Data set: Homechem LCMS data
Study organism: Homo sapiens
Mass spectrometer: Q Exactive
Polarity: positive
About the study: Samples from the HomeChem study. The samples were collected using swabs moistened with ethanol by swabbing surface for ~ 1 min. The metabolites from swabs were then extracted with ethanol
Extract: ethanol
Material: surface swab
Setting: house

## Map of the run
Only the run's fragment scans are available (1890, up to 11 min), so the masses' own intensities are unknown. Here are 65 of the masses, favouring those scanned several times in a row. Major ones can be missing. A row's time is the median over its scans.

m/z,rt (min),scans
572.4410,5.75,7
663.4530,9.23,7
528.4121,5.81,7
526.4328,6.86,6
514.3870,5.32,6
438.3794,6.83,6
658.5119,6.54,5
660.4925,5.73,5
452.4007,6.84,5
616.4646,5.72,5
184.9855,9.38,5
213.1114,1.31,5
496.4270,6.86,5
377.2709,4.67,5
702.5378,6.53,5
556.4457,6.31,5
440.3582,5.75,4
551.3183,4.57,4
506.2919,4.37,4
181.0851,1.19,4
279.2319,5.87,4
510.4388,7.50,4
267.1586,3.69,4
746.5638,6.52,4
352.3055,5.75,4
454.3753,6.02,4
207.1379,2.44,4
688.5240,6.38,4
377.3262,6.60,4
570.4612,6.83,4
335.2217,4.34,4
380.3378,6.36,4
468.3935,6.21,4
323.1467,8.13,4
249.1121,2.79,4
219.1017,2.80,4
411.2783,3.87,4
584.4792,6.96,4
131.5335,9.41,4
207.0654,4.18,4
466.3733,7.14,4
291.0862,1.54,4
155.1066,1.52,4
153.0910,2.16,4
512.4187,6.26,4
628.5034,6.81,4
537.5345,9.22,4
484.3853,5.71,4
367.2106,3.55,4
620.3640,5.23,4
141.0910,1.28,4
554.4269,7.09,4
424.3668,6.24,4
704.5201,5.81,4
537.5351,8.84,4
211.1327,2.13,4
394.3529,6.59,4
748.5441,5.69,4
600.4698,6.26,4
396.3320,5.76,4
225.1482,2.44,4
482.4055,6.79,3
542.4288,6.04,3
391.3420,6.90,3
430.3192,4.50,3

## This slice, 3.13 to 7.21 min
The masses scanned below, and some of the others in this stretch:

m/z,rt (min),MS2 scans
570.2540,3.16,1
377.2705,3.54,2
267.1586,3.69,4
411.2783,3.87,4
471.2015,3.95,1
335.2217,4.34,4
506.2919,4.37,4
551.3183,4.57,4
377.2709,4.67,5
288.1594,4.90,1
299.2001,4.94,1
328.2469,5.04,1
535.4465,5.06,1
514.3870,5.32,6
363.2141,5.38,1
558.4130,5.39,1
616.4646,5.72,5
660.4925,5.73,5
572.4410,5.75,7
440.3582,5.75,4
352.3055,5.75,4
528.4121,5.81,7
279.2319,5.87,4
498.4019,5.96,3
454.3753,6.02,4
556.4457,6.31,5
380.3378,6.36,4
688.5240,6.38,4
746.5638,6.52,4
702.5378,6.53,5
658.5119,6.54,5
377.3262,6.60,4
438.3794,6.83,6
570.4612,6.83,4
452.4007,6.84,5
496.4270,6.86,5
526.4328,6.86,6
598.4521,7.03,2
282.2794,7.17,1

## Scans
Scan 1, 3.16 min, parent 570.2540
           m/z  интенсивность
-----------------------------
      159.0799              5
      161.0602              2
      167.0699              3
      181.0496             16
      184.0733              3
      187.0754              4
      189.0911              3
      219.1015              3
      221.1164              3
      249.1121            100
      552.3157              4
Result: Tentative: Lyoniside (C27H36O12, [M+NH4]+), COc1cc(C2c3c(cc(OC)c(O)c3OC)CC(CO)C2COC2OCC(O)C(O)C2O)cc(OC)c1O, or a close isomer. (Lignan glycosides).
Peak assignments: 159.0799 C11H11O+; 187.0754 C12H11O2+; 189.0911 C12H13O2+; 219.1015 C13H15O3+; 221.1164 C13H17O3+; 249.1121 C14H17O4+

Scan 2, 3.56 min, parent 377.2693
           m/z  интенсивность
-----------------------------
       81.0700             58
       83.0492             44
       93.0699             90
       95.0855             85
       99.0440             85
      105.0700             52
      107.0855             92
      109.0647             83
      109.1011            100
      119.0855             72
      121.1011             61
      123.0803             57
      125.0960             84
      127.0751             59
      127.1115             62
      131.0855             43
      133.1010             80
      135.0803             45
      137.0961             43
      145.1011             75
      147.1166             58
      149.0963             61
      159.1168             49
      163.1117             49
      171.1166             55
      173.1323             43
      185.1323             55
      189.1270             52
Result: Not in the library, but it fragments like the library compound (CC1=CC(=O)C(=O)C(C)CC(CO)C(C)CC2C=C(C)C2CC1) offset by +58.0419 = +C3H6O. So [M+H]+ of C23H36O4. The scaffold is a hypothesis.
Peak assignments: 81.0700 C6H9+; 93.0699 C7H9+; 95.0855 C7H11+; 105.0700 C8H9+; 107.0855 C8H11+; 109.0647 C7H9O+; 109.1011 C8H13+; 119.0855 C9H11+; 121.1011 C9H13+; 125.0960 C8H13O+; 127.0751 C7H11O2+; 127.1115 C8H15O+; 131.0855 C10H11+; 133.1010 C10H13+; 137.0961 C9H13O+; 145.1011 C11H13+; 147.1166 C11H15+; 149.0963 C10H13O+; 159.1168 C12H15+; 163.1117 C11H15O+; 171.1166 C13H15+; 173.1323 C13H17+; 185.1323 C14H17+; 189.1270 C13H17O+

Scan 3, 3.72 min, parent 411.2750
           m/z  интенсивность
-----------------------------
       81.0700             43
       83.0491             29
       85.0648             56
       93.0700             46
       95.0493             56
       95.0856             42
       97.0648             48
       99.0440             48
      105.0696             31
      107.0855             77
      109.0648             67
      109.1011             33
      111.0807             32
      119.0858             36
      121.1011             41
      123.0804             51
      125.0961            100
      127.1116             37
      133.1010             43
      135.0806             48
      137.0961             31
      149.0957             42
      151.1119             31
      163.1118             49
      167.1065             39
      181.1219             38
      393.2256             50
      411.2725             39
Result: Tentative composition C23H39O6+. A better scan would help confirm this. (p = 0.81).
Peak assignments: 81.0700 C6H9+; 83.0491 C5H7O+; 85.0648 C5H9O+; 93.0700 C7H9+; 95.0493 C6H7O+; 95.0856 C7H11+; 97.0648 C6H9O+; 99.0440 C5H7O2+; 105.0696 C8H9+; 107.0855 C8H11+; 109.0648 C7H9O+; 109.1011 C8H13+; 111.0807 C7H11O+; 119.0858 C9H11+; 121.1011 C9H13+; 125.0961 C8H13O+; 127.1116 C8H15O+; 133.1010 C10H13+; 137.0961 C9H13O+; 149.0957 C10H13O+; 151.1119 C10H15O+; 163.1118 C11H15O+; 167.1065 C10H15O2+; 181.1219 C11H17O2+; 411.2725 precursor

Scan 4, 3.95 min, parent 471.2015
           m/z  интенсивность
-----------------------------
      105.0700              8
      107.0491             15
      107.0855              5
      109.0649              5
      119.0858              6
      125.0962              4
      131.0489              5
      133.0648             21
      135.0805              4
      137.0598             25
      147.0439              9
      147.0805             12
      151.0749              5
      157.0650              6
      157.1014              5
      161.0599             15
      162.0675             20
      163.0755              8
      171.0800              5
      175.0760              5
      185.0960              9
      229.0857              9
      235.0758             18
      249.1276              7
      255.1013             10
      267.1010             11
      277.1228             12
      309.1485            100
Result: Tentative composition C26H31O8+. (p = 0.75).
Peak assignments: 105.0700 C8H9+; 107.0491 C7H7O+; 107.0855 C8H11+; 109.0649 C7H9O+; 119.0858 C9H11+; 125.0962 C8H13O+; 131.0489 C9H7O+; 133.0648 C9H9O+; 137.0598 C8H9O2+; 147.0439 C9H7O2+; 147.0805 C10H11O+; 151.0749 C9H11O2+; 157.0650 C11H9O+; 157.1014 C12H13+; 161.0599 C10H9O2+; 162.0675 C10H10O2+•; 163.0755 C10H11O2+; 171.0800 C12H11O+; 175.0760 C11H11O2+; 185.0960 C13H13O+; 229.0857 C14H13O3+; 235.0758 C16H11O2+; 249.1276 C18H17O+; 255.1013 C16H15O3+; 267.1010 C17H15O3+; 277.1228 C19H17O2+; 309.1485 C20H21O3+

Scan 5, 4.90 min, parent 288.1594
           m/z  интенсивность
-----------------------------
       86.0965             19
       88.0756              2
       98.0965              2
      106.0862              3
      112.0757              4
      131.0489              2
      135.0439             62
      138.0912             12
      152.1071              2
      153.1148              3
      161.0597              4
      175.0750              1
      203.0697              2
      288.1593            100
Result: C17H21NO3, seen as [M+H]+. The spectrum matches Piperanine, O=C(C=CCCc1ccc2c(c1)OCO2)N1CCCCC1 (MSI level 2). Belongs to Benzodioxoles.
Peak assignments: 86.0965 C5H12N+; 88.0756 C4H10NO+; 98.0965 C6H12N+; 106.0862 C4H12NO2+; 112.0757 C6H10NO+; 135.0439 C8H7O2+ methylenedioxybenzyl or methoxybenzoyl; 138.0912 C8H12NO+; 152.1071 C9H14NO+; 161.0597 C10H9O2+; 175.0750 C11H11O2+; 203.0697 C12H11O3+ (loss of C5H11N); 288.1593 precursor

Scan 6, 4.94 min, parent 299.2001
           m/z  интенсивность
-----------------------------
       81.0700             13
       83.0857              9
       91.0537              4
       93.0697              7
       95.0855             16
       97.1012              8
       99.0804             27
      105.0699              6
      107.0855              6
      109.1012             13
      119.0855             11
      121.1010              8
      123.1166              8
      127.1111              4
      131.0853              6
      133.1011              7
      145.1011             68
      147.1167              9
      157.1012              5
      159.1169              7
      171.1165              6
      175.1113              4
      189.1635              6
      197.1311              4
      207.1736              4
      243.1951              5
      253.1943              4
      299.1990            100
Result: Composition C20H27O2+; not identified further. (p = 1.00).
Peak assignments: 81.0700 C6H9+; 83.0857 C6H11+; 91.0537 C7H7+; 93.0697 C7H9+; 95.0855 C7H11+; 97.1012 C7H13+; 99.0804 C6H11O+; 105.0699 C8H9+; 107.0855 C8H11+; 109.1012 C8H13+; 119.0855 C9H11+; 121.1010 C9H13+; 123.1166 C9H15+; 127.1111 C8H15O+; 131.0853 C10H11+; 133.1011 C10H13+; 145.1011 C11H13+; 147.1167 C11H15+; 157.1012 C12H13+; 159.1169 C12H15+; 171.1165 C13H15+; 175.1113 C12H15O+; 189.1635 C14H21+; 207.1736 C14H23O+ (loss of C6H4O); 253.1943 C19H25+ (loss of CH2O2); 299.1990 precursor

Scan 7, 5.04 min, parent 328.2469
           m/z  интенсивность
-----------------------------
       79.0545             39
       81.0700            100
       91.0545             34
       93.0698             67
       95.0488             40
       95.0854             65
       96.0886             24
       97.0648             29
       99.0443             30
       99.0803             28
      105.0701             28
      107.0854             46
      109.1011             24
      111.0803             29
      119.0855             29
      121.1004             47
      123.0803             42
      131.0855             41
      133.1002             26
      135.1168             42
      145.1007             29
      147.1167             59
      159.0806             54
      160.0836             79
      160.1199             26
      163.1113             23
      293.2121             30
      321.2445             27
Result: Ion C18H34NO4+, likely [M+NH4]+ of C18H30O4; structure open. (p = 0.90).
Peak assignments: 79.0545 C6H7+; 81.0700 C6H9+; 91.0545 C7H7+; 93.0698 C7H9+; 95.0488 C6H7O+; 95.0854 C7H11+; 97.0648 C6H9O+; 99.0443 C5H7O2+; 99.0803 C6H11O+; 105.0701 C8H9+; 107.0854 C8H11+; 109.1011 C8H13+; 111.0803 C7H11O+; 119.0855 C9H11+; 121.1004 C9H13+; 131.0855 C10H11+; 133.1002 C10H13+; 135.1168 C10H15+; 145.1007 C11H13+; 147.1167 C11H15+; 159.0806 C11H11O+; 163.1113 C11H15O+; 293.2121 C18H29O3+ (loss of H2O + NH3)

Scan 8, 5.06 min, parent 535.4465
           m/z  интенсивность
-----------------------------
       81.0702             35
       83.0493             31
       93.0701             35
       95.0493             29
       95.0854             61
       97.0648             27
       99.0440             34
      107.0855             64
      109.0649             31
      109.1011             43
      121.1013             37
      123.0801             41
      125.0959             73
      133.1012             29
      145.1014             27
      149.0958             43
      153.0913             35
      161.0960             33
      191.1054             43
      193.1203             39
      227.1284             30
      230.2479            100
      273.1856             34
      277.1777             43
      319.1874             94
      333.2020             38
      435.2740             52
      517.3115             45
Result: Tentative composition C32H59N2O4+. (p = 0.61).
Peak assignments: 81.0702 C6H9+; 83.0493 C5H7O+; 93.0701 C7H9+; 95.0493 C6H7O+; 95.0854 C7H11+; 97.0648 C6H9O+; 99.0440 C5H7O2+; 107.0855 C8H11+; 109.0649 C7H9O+; 109.1011 C8H13+; 121.1013 C9H13+; 125.0959 C8H13O+; 133.1012 C10H13+; 145.1014 C11H13+; 149.0958 C10H13O+; 153.0913 C9H13O2+; 161.0960 C11H13O+; 227.1284 C12H19O4+; 230.2479 C14H32NO+; 273.1856 C18H25O2+

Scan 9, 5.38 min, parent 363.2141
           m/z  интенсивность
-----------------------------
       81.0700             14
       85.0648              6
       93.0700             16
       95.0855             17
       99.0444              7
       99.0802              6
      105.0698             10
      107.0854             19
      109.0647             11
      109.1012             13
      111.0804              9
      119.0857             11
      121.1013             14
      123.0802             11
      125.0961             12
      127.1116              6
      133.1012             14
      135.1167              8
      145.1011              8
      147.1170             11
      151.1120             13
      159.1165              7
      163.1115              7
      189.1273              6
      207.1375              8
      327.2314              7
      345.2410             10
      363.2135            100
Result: Composition C19H32NaO5+; not identified further. Another ion of the same compound would help confirm this. (p = 0.91).
Peak assignments: 81.0700 C6H9+; 85.0648 C5H9O+; 93.0700 C7H9+; 95.0855 C7H11+; 99.0444 C5H7O2+; 99.0802 C6H11O+; 105.0698 C8H9+; 107.0854 C8H11+; 109.0647 C7H9O+; 109.1012 C8H13+; 111.0804 C7H11O+; 119.0857 C9H11+; 121.1013 C9H13+; 125.0961 C8H13O+; 127.1116 C8H15O+; 133.1012 C10H13+; 135.1167 C10H15+; 145.1011 C11H13+; 147.1170 C11H15+; 151.1120 C10H15O+; 159.1165 C12H15+; 163.1115 C11H15O+; 189.1273 C13H17O+; 207.1375 C13H19O2+; 363.2135 precursor

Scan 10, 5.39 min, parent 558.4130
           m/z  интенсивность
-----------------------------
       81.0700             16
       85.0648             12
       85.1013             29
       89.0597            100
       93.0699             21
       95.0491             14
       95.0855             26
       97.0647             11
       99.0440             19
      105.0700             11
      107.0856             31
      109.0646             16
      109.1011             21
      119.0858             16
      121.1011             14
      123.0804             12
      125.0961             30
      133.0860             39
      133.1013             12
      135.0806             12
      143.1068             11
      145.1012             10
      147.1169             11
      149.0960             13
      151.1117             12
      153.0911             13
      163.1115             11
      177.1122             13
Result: Low-mass fragments fit 163.1115 C11H15O+, 151.1117 C10H15O+, 149.0960 C10H13O+, 147.1169 C11H15+, 145.1012 C11H13+, 143.1068 C8H15O2+, 133.1013 C10H13+, 133.0860 C6H13O3+, 125.0961 C8H13O+, 121.1011 C9H13+, 119.0858 C9H11+, 109.1011 C8H13+, 109.0646 C7H9O+, 107.0856 C8H11+, 105.0700 C8H9+, 99.0440 C5H7O2+, 97.0647 C6H9O+, 95.0855 C7H11+, 95.0491 C6H7O+, 93.0699 C7H9+, 89.0597 C4H9O2+, 85.1013 C6H13+, 85.0648 C5H9O+, 81.0700 C6H9+. Commonly read as 133.0860 (polyethylene glycol unit), 89.0597 (polyethylene glycol unit), though other structures fit. No formula scored well. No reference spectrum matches.

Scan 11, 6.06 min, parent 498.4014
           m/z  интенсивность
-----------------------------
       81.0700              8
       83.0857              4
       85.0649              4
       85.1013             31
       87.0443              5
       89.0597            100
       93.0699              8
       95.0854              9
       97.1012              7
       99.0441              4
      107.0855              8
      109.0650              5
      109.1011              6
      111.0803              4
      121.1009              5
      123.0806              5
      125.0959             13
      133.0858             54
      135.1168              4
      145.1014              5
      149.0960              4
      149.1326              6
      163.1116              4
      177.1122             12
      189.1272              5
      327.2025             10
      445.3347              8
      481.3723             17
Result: Ion C25H56NO8+, likely [M+NH4]+ of C25H52O8; structure open. (p = 0.96). Likely class: Organooxygen compounds.
Peak assignments: 81.0700 C6H9+; 85.1013 C6H13+; 87.0443 C4H7O2+; 89.0597 C4H9O2+; 93.0699 C7H9+; 95.0854 C7H11+; 97.1012 C7H13+; 107.0855 C8H11+; 109.0650 C7H9O+; 109.1011 C8H13+; 111.0803 C7H11O+; 121.1009 C9H13+; 125.0959 C8H13O+; 133.0858 C6H13O3+; 135.1168 C10H15+; 145.1014 C11H13+; 149.1326 C11H17+; 177.1122 C8H17O4+; 189.1272 C13H17O+; 327.2025 C14H31O8+; 481.3723 C25H53O8+ (loss of NH3)
Structure candidates for C25H52O8 [M+NH4]+, most likely first: CCCCCCCCCCCOCCOCCOCCOCCOCCOCCOCCO (0.37); something else (0.63)

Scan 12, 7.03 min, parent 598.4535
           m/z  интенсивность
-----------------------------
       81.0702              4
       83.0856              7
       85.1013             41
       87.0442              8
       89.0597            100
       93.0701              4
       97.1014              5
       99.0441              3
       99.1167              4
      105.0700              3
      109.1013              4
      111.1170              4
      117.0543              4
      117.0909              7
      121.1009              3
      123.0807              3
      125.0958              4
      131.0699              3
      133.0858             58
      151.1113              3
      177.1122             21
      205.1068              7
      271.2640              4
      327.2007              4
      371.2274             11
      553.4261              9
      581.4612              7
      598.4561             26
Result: Ion C30H64NO10+, likely [M+NH4]+ of C30H60O10; structure open. (p = 0.94). Likely class: Carboxylic acids and derivatives.
Peak assignments: 83.0856 C6H11+; 85.1013 C6H13+; 87.0442 C4H7O2+; 89.0597 C4H9O2+; 93.0701 C7H9+; 97.1014 C7H13+; 99.1167 C7H15+; 111.1170 C8H15+; 117.0543 C5H9O3+; 117.0909 C6H13O2+; 133.0858 C6H13O3+; 177.1122 C8H17O4+; 205.1068 C9H17O5+; 327.2007 C14H31O8+; 371.2274 C16H35O9+; 598.4561 precursor
Structure candidates for C30H60O10 [M+NH4]+, most likely first: CCCCCCCCCCCCCC(=O)OCCOCCOCCOCCOCCOCCOCCOCCO (0.22); something else (0.78)

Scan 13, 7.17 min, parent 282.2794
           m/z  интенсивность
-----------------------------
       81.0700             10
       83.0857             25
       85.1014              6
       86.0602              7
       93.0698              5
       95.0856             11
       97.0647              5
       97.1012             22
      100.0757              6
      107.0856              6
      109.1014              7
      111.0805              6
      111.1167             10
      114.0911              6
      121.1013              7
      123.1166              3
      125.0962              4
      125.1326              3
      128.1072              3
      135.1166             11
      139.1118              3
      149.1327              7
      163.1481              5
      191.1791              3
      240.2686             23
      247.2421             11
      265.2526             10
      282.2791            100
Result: Composition C18H36NO+; not identified further. (p = 1.00).
Peak assignments: 81.0700 C6H9+; 83.0857 C6H11+; 85.1014 C6H13+; 86.0602 C4H8NO+; 93.0698 C7H9+; 95.0856 C7H11+; 97.0647 C6H9O+; 97.1012 C7H13+; 100.0757 C5H10NO+; 107.0856 C8H11+; 109.1014 C8H13+; 111.0805 C7H11O+; 111.1167 C8H15+; 114.0911 C6H12NO+; 121.1013 C9H13+; 123.1166 C9H15+; 125.0962 C8H13O+; 125.1326 C9H17+; 128.1072 C7H14NO+; 135.1166 C10H15+; 139.1118 C9H15O+; 149.1327 C11H17+; 240.2686 C16H34N+ (loss of C2H2O); 247.2421 C18H31+ (loss of H2O + NH3); 265.2526 C18H33O+ (loss of NH3); 282.2791 precursor

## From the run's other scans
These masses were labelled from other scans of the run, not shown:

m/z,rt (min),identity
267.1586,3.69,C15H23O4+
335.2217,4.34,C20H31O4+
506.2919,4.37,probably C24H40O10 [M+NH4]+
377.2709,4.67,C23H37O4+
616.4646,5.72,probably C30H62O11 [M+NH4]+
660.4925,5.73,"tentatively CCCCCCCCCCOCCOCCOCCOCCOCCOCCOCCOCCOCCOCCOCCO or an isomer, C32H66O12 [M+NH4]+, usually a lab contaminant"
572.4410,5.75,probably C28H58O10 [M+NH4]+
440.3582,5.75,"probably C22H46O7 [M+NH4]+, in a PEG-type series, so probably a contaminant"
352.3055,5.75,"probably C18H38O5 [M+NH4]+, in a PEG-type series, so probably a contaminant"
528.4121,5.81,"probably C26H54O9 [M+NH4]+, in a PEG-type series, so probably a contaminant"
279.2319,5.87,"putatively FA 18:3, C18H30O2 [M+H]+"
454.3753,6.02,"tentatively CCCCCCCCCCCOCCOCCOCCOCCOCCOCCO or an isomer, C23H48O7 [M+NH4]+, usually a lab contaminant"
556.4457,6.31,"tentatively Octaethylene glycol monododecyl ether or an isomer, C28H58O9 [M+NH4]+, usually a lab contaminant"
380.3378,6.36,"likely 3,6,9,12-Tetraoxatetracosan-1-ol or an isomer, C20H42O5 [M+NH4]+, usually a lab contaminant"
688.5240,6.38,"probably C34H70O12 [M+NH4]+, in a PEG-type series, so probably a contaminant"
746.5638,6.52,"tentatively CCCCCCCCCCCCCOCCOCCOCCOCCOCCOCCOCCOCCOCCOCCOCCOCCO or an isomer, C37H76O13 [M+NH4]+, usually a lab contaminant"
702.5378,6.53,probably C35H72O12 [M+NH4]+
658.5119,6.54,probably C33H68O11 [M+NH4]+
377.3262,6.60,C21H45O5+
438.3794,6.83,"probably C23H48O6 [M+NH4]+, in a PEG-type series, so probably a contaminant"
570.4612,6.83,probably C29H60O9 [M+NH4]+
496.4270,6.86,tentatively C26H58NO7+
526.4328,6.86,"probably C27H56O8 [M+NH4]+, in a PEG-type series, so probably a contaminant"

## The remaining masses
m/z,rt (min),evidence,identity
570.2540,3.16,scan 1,"tentatively Lyoniside or an isomer, C27H36O12 [M+NH4]+"
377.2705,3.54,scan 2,probably C23H36O4 [M+H]+
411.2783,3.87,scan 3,tentatively C23H39O6+
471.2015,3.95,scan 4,tentatively C26H31O8+
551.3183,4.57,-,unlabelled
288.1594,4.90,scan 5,"putatively Piperanine, C17H21NO3 [M+H]+"
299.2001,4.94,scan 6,C20H27O2+
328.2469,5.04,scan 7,probably C18H30O4 [M+NH4]+
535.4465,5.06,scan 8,tentatively C32H59N2O4+
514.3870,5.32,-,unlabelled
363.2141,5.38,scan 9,probably C19H32NaO5+
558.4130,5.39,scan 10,unlabelled
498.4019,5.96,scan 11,probably C25H52O8 [M+NH4]+
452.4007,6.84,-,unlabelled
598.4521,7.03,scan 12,probably C30H60O10 [M+NH4]+
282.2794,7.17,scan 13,C18H36NO+